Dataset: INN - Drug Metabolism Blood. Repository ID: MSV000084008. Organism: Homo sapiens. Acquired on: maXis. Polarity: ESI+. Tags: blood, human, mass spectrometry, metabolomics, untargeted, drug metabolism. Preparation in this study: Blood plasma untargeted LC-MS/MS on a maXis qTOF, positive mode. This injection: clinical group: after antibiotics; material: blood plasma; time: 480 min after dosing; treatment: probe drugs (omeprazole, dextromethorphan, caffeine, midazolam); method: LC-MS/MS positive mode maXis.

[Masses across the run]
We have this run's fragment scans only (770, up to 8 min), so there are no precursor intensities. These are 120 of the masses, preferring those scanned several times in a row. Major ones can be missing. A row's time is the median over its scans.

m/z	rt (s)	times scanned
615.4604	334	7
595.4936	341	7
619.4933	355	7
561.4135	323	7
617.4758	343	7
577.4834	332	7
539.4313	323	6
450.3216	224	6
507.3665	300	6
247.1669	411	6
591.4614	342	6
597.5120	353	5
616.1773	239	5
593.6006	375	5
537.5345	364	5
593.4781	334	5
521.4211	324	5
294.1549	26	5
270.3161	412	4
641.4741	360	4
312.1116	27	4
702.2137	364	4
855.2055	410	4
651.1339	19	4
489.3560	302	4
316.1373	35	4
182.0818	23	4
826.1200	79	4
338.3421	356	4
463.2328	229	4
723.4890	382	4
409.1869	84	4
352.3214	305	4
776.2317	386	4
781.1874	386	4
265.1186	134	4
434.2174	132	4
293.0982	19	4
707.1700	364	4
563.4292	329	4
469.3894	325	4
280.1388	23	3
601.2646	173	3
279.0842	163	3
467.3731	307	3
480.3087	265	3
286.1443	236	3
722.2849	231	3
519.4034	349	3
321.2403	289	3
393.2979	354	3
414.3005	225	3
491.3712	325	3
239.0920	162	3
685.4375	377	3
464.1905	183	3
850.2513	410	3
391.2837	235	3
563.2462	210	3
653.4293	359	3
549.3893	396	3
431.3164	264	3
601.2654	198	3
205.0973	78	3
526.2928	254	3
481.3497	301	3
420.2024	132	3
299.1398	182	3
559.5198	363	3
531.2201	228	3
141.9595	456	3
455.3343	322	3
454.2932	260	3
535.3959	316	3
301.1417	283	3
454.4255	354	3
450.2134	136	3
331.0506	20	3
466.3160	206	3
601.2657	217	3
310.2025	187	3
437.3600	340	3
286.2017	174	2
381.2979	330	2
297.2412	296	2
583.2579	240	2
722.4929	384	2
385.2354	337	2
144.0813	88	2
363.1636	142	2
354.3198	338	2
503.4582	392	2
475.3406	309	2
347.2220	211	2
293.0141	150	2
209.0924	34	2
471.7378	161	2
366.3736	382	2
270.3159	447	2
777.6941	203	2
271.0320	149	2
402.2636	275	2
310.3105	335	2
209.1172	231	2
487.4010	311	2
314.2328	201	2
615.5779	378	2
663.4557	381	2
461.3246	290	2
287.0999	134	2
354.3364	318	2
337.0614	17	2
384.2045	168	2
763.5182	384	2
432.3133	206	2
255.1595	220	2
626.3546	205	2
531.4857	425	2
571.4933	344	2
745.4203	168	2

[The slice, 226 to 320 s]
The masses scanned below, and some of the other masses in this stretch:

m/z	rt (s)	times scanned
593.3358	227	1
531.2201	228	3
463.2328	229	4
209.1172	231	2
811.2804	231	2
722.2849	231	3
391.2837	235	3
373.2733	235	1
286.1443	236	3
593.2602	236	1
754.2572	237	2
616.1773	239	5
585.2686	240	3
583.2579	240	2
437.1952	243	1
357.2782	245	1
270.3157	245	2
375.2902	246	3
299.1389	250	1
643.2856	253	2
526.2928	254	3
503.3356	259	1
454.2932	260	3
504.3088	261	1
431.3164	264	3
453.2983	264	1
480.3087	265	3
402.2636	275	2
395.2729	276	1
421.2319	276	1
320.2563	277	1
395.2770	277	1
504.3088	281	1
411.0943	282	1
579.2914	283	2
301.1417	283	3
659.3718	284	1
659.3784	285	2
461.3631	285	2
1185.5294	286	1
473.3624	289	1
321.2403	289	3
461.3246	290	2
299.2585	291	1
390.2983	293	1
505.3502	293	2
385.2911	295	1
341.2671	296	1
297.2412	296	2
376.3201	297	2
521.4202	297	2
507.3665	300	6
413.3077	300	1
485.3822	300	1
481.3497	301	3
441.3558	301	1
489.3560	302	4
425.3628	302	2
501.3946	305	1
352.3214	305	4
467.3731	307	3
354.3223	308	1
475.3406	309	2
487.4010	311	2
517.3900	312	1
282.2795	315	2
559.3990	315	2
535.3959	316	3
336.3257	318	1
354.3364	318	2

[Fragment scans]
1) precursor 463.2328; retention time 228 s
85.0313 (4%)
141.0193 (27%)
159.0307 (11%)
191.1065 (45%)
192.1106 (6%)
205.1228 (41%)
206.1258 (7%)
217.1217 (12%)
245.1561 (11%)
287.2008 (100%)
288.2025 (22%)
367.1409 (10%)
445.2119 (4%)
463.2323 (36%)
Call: Ion formula C25H35O8+; adduct and structure open.
Fragment ions: 141.0193 = C6H5O4+; 159.0307 = C6H7O5+; 191.1065 = C12H15O2+; 205.1228 = C13H17O2+; 217.1217 = C14H17O2+; 245.1561 = C16H21O2+; 287.2008 = C19H27O2+; 367.1409 = C18H23O8+ (loss of C7H12); 463.2323 = precursor

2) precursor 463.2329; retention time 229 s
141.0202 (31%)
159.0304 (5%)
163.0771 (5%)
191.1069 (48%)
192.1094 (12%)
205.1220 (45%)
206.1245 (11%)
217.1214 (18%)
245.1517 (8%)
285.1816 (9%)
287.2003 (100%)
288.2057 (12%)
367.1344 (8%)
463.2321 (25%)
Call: Ion formula C25H35O8+; adduct and structure open.
Fragment ions: 141.0202 = C6H5O4+; 159.0304 = C6H7O5+; 163.0771 = C10H11O2+; 191.1069 = C12H15O2+; 205.1220 = C13H17O2+; 217.1214 = C14H17O2+; 245.1517 = C16H21O2+; 287.2003 = C19H27O2+; 463.2321 = precursor

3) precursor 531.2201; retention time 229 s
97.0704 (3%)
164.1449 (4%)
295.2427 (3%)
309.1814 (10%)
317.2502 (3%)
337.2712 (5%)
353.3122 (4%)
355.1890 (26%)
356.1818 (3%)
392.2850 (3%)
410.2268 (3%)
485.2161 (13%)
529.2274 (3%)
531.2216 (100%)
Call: Tentative composition C26H36NaO10+.
Fragment ions: 309.1814 = C19H26NaO2+; 317.2502 = C21H33O2+; 355.1890 = C20H28NaO4+; 485.2161 = C25H34NaO8+ (loss of CH2O2); 531.2216 = precursor

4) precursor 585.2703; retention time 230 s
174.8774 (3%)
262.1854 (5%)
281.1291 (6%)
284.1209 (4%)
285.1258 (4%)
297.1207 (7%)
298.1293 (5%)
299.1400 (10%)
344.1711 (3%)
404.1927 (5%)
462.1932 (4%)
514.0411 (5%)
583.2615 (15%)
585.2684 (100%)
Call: Tentative composition C33H37N4O6+. Likely class: Tetrapyrroles and derivatives.
Fragment ions: 281.1291 = C17H17N2O2+; 284.1209 = C19H14N3+; 298.1293 = C14H20NO6+; 299.1400 = C17H19N2O3+; 462.1932 = C27H28NO6+; 585.2684 = precursor

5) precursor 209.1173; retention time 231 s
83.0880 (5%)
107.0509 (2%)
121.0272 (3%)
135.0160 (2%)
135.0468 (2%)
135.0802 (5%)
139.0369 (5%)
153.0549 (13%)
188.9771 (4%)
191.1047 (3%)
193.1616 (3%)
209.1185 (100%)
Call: C12H17O3+; most likely C12H16O3 as [M+H]+. No structure assigned.

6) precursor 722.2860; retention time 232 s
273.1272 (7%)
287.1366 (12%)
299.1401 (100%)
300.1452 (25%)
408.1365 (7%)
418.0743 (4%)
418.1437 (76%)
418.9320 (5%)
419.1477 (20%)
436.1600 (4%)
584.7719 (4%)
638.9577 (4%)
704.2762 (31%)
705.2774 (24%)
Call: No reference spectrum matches. Ranked ion formulas (unconfirmed): C31H48NO18+, score 0.66; C38H44NO13+, score 0.11. If right, neutral C31H47NO18, [M+H]+. Under C31H48NO18+: assigned ions: 704.2762 C31H46NO17+, 436.1600 C21H26NO9+, 408.1365 C12H26NO14+, 287.1366 C10H23O9+, 273.1272 C20H17O+. Precursor loses H2O to 704.2762.

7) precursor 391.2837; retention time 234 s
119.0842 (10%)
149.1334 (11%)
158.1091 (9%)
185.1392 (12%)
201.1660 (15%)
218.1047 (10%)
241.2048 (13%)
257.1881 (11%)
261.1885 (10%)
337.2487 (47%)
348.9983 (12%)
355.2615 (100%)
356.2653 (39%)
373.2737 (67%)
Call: C24H39O4+; most likely C24H38O4 as [M+H]+. No structure assigned. Likely class: Steroids and steroid derivatives.
Fragment ions: 119.0842 = C9H11+; 149.1334 = C11H17+; 201.1660 = C15H21+; 257.1881 = C18H25O+; 261.1885 = C17H25O2+; 355.2615 = C24H35O2+ (loss of 2 H2O); 373.2737 = C24H37O3+ (loss of H2O)
Structure candidates for C24H38O4 [M+H]+, most likely first: 3a,7k-chenodeoxy-cholic-acid, CC(CCC(=O)O)C1CCC2C3C(=O)CC4CC(O)CCC4(C)C3CCC12C, p=7%; CC(CCC(=O)O)C1CCC2C3CC(=O)C4CC(O)CCC4(C)C3CCC12C, p=6%; 3beta-Hydroxy-11-oxo-5beta-cholan-24-oic Acid, CC(CCC(=O)O)C1CCC2C3CCC4CC(O)CCC4(C)C3C(=O)CC12C, p=5%; none of these, p=82%

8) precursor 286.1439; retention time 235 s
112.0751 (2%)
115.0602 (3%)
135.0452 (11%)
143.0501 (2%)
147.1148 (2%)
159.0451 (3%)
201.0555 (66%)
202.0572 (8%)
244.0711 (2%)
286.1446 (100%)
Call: Tentative: Piperine (C17H19NO3, [M+H]+), O=C(C=CC=Cc1ccc2c(c1)OCO2)N1CCCCC1, or a close isomer.
Fragment ions: 112.0751 = C6H10NO+; 135.0452 = C8H7O2+; 143.0501 = C10H7O+; 201.0555 = C12H9O3+ (loss of C5H11N); 286.1446 = precursor

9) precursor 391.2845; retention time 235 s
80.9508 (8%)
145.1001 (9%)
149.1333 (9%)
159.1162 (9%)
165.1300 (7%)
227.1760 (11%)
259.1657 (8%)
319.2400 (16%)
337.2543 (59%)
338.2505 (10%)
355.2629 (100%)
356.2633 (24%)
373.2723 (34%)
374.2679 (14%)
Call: C24H39O4+; most likely C24H38O4 as [M+H]+. No structure assigned. Likely class: Steroids and steroid derivatives.
Fragment ions: 145.1001 = C11H13+; 149.1333 = C11H17+; 159.1162 = C12H15+; 319.2400 = C24H31+; 337.2543 = C24H33O+ (loss of 3 H2O); 355.2629 = C24H35O2+ (loss of 2 H2O); 373.2723 = C24H37O3+ (loss of H2O)
Structure candidates, most likely first: 3a,7k-chenodeoxy-cholic-acid, CC(CCC(=O)O)C1CCC2C3C(=O)CC4CC(O)CCC4(C)C3CCC12C as [M+H]+, p=4%; cholic acid, CC(CCC(=O)O)C1CCC2C3C(O)CC4CC(O)CCC4(C)C3CC(O)C12C as [M+H-H2O]+, p=3%; 7alpha-hydroxy-3-oxo-5beta-cholan-24-oate, CC(CCC(=O)O)C1CCC2C3C(O)CC4CC(=O)CCC4(C)C3CCC12C as [M+H]+, p=3%; none of these, p=90%

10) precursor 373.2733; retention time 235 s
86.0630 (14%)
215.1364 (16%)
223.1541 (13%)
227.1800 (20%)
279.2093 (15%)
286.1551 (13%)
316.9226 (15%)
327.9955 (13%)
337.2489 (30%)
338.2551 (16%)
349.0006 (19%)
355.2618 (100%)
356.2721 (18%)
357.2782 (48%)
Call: Appears at about the same time as scan 7, and the two masses fit one molecule, C24H38O4, as [M+H]+ there and [M+H-H2O]+ here. So this ion is probably C24H37O3+.

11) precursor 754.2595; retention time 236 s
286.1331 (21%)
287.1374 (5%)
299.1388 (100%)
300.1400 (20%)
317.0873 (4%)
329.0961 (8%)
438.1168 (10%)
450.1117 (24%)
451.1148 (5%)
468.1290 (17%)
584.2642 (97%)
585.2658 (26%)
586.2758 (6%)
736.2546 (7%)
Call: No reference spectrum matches. Ranked ion formulas (unconfirmed): C27H48NO23+, score 0.24; C34H44NO18+, score 0.19.

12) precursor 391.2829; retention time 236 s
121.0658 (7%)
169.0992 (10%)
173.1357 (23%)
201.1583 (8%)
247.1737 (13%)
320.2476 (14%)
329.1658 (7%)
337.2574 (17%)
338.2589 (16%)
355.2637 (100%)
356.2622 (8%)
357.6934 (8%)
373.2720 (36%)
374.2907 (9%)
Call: C24H39O4+; most likely C24H38O4 as [M+H]+. No structure assigned. Likely class: Steroids and steroid derivatives.
Fragment ions: 121.0658 = C8H9O+; 337.2574 = C24H33O+ (loss of 3 H2O); 355.2637 = C24H35O2+ (loss of 2 H2O); 373.2720 = C24H37O3+ (loss of H2O)

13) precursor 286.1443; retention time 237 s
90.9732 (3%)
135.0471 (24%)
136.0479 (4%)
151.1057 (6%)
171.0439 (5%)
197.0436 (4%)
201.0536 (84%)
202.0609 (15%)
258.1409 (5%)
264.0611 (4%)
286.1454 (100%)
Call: Ion formula C17H20NO3+; adduct and structure open. Likely class: Benzodioxoles. This scan alone may not settle the call.
Fragment ions: 171.0439 = C11H7O2+; 201.0536 = C12H9O3+ (loss of C5H11N); 286.1454 = precursor

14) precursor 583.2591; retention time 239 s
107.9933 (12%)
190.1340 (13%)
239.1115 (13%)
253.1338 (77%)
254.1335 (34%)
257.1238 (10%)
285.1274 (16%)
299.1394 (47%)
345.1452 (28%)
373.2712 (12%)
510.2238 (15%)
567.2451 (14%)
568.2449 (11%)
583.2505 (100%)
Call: Tentative composition C33H35N4O6+. This scan alone may not settle the call.
Fragment ions: 107.9933 = CH2NO5+; 190.1340 = C11H16N3+; 253.1338 = C16H17N2O+; 254.1335 = C8H20N3O6+; 257.1238 = C10H17N4O4+; 299.1394 = C17H19N2O3+; 345.1452 = C18H21N2O5+; 510.2238 = C32H32NO5+ (loss of CH3N3O); 583.2505 = precursor

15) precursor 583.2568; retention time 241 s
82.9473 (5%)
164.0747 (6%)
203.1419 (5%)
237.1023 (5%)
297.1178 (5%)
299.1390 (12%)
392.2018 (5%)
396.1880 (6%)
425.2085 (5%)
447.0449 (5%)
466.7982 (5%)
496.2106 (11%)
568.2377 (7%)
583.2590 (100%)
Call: Tentative composition C33H35N4O6+. This scan alone may not settle the call.
Fragment ions: 237.1023 = C15H13N2O+; 297.1178 = C12H17N4O5+; 496.2106 = C31H30NO5+ (loss of C2H5N3O); 583.2590 = precursor

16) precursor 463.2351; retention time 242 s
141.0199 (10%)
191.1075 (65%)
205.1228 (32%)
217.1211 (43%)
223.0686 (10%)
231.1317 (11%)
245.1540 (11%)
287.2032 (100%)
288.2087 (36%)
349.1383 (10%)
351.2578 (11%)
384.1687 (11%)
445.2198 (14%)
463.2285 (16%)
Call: Tentative composition C25H35O8+. This scan alone may not settle the call.
Fragment ions: 141.0199 = C6H5O4+; 191.1075 = C12H15O2+; 205.1228 = C13H17O2+; 217.1211 = C14H17O2+; 245.1540 = C16H21O2+; 287.2032 = C19H27O2+; 445.2198 = C25H33O7+ (loss of H2O); 463.2285 = precursor

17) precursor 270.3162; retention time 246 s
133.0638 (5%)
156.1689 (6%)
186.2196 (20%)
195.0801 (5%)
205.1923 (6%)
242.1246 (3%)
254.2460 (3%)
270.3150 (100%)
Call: Tentative composition C18H40N+.

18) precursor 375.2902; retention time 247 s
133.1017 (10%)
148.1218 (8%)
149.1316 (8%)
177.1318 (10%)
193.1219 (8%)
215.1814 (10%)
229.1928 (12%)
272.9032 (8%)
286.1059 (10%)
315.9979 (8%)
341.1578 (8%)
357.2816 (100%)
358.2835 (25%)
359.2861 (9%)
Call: C24H39O3+; most likely C24H38O3 as [M+H]+. No structure assigned.
Fragment ions: 133.1017 = C10H13+; 149.1316 = C11H17+; 193.1219 = C12H17O2+; 215.1814 = C16H23+; 357.2816 = C24H37O2+ (loss of H2O)

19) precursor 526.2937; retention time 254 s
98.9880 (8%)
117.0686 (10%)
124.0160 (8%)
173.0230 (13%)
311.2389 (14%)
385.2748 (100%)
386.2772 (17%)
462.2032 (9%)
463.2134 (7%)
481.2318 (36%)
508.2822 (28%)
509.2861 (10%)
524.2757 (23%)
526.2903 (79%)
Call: A weak lead: LPE 22:6, C27H44NO7P, [M+H]+.
Fragment ions: 117.0686 = C9H9+; 124.0160 = C2H7NO3P+; 385.2748 = C25H37O3+; 481.2318 = C25H38O7P+ (loss of C2H7N); 508.2822 = C27H43NO6P+ (loss of H2O); 526.2903 = precursor

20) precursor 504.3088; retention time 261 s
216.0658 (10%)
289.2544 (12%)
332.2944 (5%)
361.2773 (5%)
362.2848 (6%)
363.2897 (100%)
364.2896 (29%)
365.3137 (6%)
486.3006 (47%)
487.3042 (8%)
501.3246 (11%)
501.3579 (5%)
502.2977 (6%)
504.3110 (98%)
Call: lysophosphatidylethanolamine; LPE 20:3; C25H46NO7P; [M+H]+.
Fragment ions: 289.2544 = C20H33O+; 332.2944 = C22H38NO+; 361.2773 = C23H37O3+; 362.2848 = C19H41NO3P+; 363.2897 = C23H39O3+; 486.3006 = C25H45NO6P+ (loss of H2O); 504.3110 = precursor

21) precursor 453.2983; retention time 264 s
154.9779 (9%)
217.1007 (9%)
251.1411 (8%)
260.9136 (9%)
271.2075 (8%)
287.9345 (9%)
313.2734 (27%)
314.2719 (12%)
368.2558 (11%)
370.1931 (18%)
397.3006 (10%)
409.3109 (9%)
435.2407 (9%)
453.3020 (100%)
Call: Ion formula C27H42NaO4+; adduct and structure open. Another ion of the same compound would help confirm this.

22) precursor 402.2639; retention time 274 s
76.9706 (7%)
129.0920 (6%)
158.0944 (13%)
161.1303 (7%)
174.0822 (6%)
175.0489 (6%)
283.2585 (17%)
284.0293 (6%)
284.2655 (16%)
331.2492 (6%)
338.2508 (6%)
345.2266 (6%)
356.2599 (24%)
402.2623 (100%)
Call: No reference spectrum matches. Formula: undetermined. Precursor loses CH2O2 to 356.2599, CH2O2 + H2O to 338.2508.

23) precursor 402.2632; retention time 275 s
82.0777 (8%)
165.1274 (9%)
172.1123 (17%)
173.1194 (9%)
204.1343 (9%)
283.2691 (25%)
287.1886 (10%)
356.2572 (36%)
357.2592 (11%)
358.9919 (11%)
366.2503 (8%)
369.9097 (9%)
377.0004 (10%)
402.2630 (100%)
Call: Tentative composition C24H36NO4+.

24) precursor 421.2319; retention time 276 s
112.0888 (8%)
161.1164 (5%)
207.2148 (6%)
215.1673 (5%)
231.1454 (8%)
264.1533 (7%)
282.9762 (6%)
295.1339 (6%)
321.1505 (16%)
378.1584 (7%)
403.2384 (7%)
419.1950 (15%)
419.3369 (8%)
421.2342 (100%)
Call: Ion formula C18H39NaO7P+; adduct and structure open. This scan alone may not settle the call.

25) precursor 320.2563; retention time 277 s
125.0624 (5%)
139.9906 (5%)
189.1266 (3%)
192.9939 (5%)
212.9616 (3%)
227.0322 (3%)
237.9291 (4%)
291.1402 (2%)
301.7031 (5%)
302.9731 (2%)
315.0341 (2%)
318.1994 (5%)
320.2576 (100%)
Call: Tentative composition C20H34NO2+. This scan alone may not settle the call.

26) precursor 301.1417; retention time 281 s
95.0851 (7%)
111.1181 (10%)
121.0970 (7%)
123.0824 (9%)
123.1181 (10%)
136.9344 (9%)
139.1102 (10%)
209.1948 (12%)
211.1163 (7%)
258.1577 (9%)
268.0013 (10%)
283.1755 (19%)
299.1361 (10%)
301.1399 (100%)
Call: Tentative composition C16H22NaO4+. This scan alone may not settle the call.

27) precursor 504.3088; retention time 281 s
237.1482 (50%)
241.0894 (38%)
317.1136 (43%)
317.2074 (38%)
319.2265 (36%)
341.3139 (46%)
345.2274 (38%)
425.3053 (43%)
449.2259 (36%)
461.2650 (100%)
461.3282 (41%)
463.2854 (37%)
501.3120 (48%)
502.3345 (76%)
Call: Ion formula C23H48NNaO7P+; adduct and structure open. This scan alone may not settle the call.

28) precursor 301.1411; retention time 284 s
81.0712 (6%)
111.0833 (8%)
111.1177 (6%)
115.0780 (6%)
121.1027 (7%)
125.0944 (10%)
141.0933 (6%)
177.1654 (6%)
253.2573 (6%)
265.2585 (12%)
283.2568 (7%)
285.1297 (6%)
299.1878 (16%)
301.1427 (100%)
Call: Tentative composition C16H22NaO4+. This scan alone may not settle the call.

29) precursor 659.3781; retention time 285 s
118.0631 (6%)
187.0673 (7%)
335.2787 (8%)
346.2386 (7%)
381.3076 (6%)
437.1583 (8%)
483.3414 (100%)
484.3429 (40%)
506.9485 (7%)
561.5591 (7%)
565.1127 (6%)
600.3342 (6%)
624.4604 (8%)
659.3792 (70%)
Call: Tentative composition C35H56NaO10+.
Fragment ions: 335.2787 = C18H39O5+; 483.3414 = C29H48NaO4+; 659.3792 = precursor

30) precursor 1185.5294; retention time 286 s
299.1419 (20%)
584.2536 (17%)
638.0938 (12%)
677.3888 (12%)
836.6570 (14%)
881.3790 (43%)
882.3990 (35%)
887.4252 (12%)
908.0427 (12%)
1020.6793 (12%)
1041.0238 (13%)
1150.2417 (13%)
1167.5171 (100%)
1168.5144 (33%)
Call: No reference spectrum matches. Formula: undetermined. Precursor loses NH3 to 1168.5144, H2O to 1167.5171.

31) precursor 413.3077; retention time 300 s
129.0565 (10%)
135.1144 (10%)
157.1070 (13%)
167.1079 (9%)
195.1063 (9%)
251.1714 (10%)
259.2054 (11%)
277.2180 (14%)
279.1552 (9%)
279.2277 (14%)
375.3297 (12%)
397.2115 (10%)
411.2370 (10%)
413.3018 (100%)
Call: Tentative composition C27H41O3+. This scan alone may not settle the call.

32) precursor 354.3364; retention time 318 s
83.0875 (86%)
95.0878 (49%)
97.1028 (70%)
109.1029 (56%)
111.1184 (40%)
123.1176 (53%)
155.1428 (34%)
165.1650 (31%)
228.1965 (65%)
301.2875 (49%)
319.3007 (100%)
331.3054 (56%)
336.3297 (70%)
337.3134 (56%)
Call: Ion formula C22H44NO2+; adduct and structure open.
Fragment ions: 83.0875 = C6H11+; 97.1028 = C7H13+; 109.1029 = C8H13+; 111.1184 = C8H15+; 123.1176 = C9H15+; 155.1428 = C10H19O+; 165.1650 = C12H21+; 228.1965 = C13H26NO2+; 301.2875 = C22H37+ (loss of 2 H2O + NH3); 319.3007 = C22H39O+ (loss of H2O + NH3); 336.3297 = C22H42NO+ (loss of H2O); 337.3134 = C22H41O2+ (loss of NH3)

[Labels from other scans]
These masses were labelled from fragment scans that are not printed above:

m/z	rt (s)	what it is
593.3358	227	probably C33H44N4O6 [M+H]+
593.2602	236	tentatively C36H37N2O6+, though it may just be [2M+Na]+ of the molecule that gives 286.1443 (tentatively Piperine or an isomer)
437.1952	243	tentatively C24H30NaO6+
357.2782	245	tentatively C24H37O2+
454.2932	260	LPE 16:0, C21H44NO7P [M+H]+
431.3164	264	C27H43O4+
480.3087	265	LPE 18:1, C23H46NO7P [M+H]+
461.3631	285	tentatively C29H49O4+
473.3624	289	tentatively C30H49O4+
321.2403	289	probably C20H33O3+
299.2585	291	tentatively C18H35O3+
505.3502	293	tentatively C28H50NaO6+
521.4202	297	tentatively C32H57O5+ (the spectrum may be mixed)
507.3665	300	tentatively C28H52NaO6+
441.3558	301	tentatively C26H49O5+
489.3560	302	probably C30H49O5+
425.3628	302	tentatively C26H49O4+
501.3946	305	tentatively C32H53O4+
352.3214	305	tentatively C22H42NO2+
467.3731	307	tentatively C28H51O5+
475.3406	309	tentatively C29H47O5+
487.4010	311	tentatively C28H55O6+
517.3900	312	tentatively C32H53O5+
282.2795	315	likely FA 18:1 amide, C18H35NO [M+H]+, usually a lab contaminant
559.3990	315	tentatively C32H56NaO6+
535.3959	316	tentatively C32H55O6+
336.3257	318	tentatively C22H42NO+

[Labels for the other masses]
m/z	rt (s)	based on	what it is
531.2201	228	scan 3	tentatively C26H36NaO10+
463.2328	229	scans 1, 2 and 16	C25H35O8+
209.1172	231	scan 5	probably C12H16O3 [M+H]+
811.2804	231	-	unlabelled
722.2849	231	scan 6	unlabelled
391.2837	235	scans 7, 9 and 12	probably C24H38O4 [M+H]+
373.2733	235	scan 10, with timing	probably [M+H-H2O]+ of the molecule that gives 391.2837 (C24H38O4)
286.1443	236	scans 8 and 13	tentatively Piperine or an isomer, C17H19NO3 [M+H]+
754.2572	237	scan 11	unlabelled
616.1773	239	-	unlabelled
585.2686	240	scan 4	tentatively C33H37N4O6+
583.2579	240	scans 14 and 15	tentatively C33H35N4O6+
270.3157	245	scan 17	tentatively C18H40N+
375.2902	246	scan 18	probably C24H38O3 [M+H]+
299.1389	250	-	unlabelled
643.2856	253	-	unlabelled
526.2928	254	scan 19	tentatively LPE 22:6, C27H44NO7P [M+H]+
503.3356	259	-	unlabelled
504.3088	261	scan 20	LPE 20:3, C25H46NO7P [M+H]+
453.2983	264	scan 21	probably C27H42NaO4+
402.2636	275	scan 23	tentatively C24H36NO4+
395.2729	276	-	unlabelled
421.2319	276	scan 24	probably C18H39NaO7P+
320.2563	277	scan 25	tentatively C20H34NO2+
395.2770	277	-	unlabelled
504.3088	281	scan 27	probably C23H48NNaO7P+
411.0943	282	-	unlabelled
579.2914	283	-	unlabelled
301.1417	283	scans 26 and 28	tentatively C16H22NaO4+
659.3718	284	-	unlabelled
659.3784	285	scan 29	tentatively C35H56NaO10+
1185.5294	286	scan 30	unlabelled
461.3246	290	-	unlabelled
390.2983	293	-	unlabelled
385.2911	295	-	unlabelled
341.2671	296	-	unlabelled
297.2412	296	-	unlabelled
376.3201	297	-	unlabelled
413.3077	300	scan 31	tentatively C27H41O3+
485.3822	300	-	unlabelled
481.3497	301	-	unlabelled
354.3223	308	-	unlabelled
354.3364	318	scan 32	C22H44NO2+

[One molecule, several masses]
- At 235 s, 2 masses probably come from one molecule, C24H38O4: 391.2837 [M+H]+ and 373.2733 [M+H-H2O]+.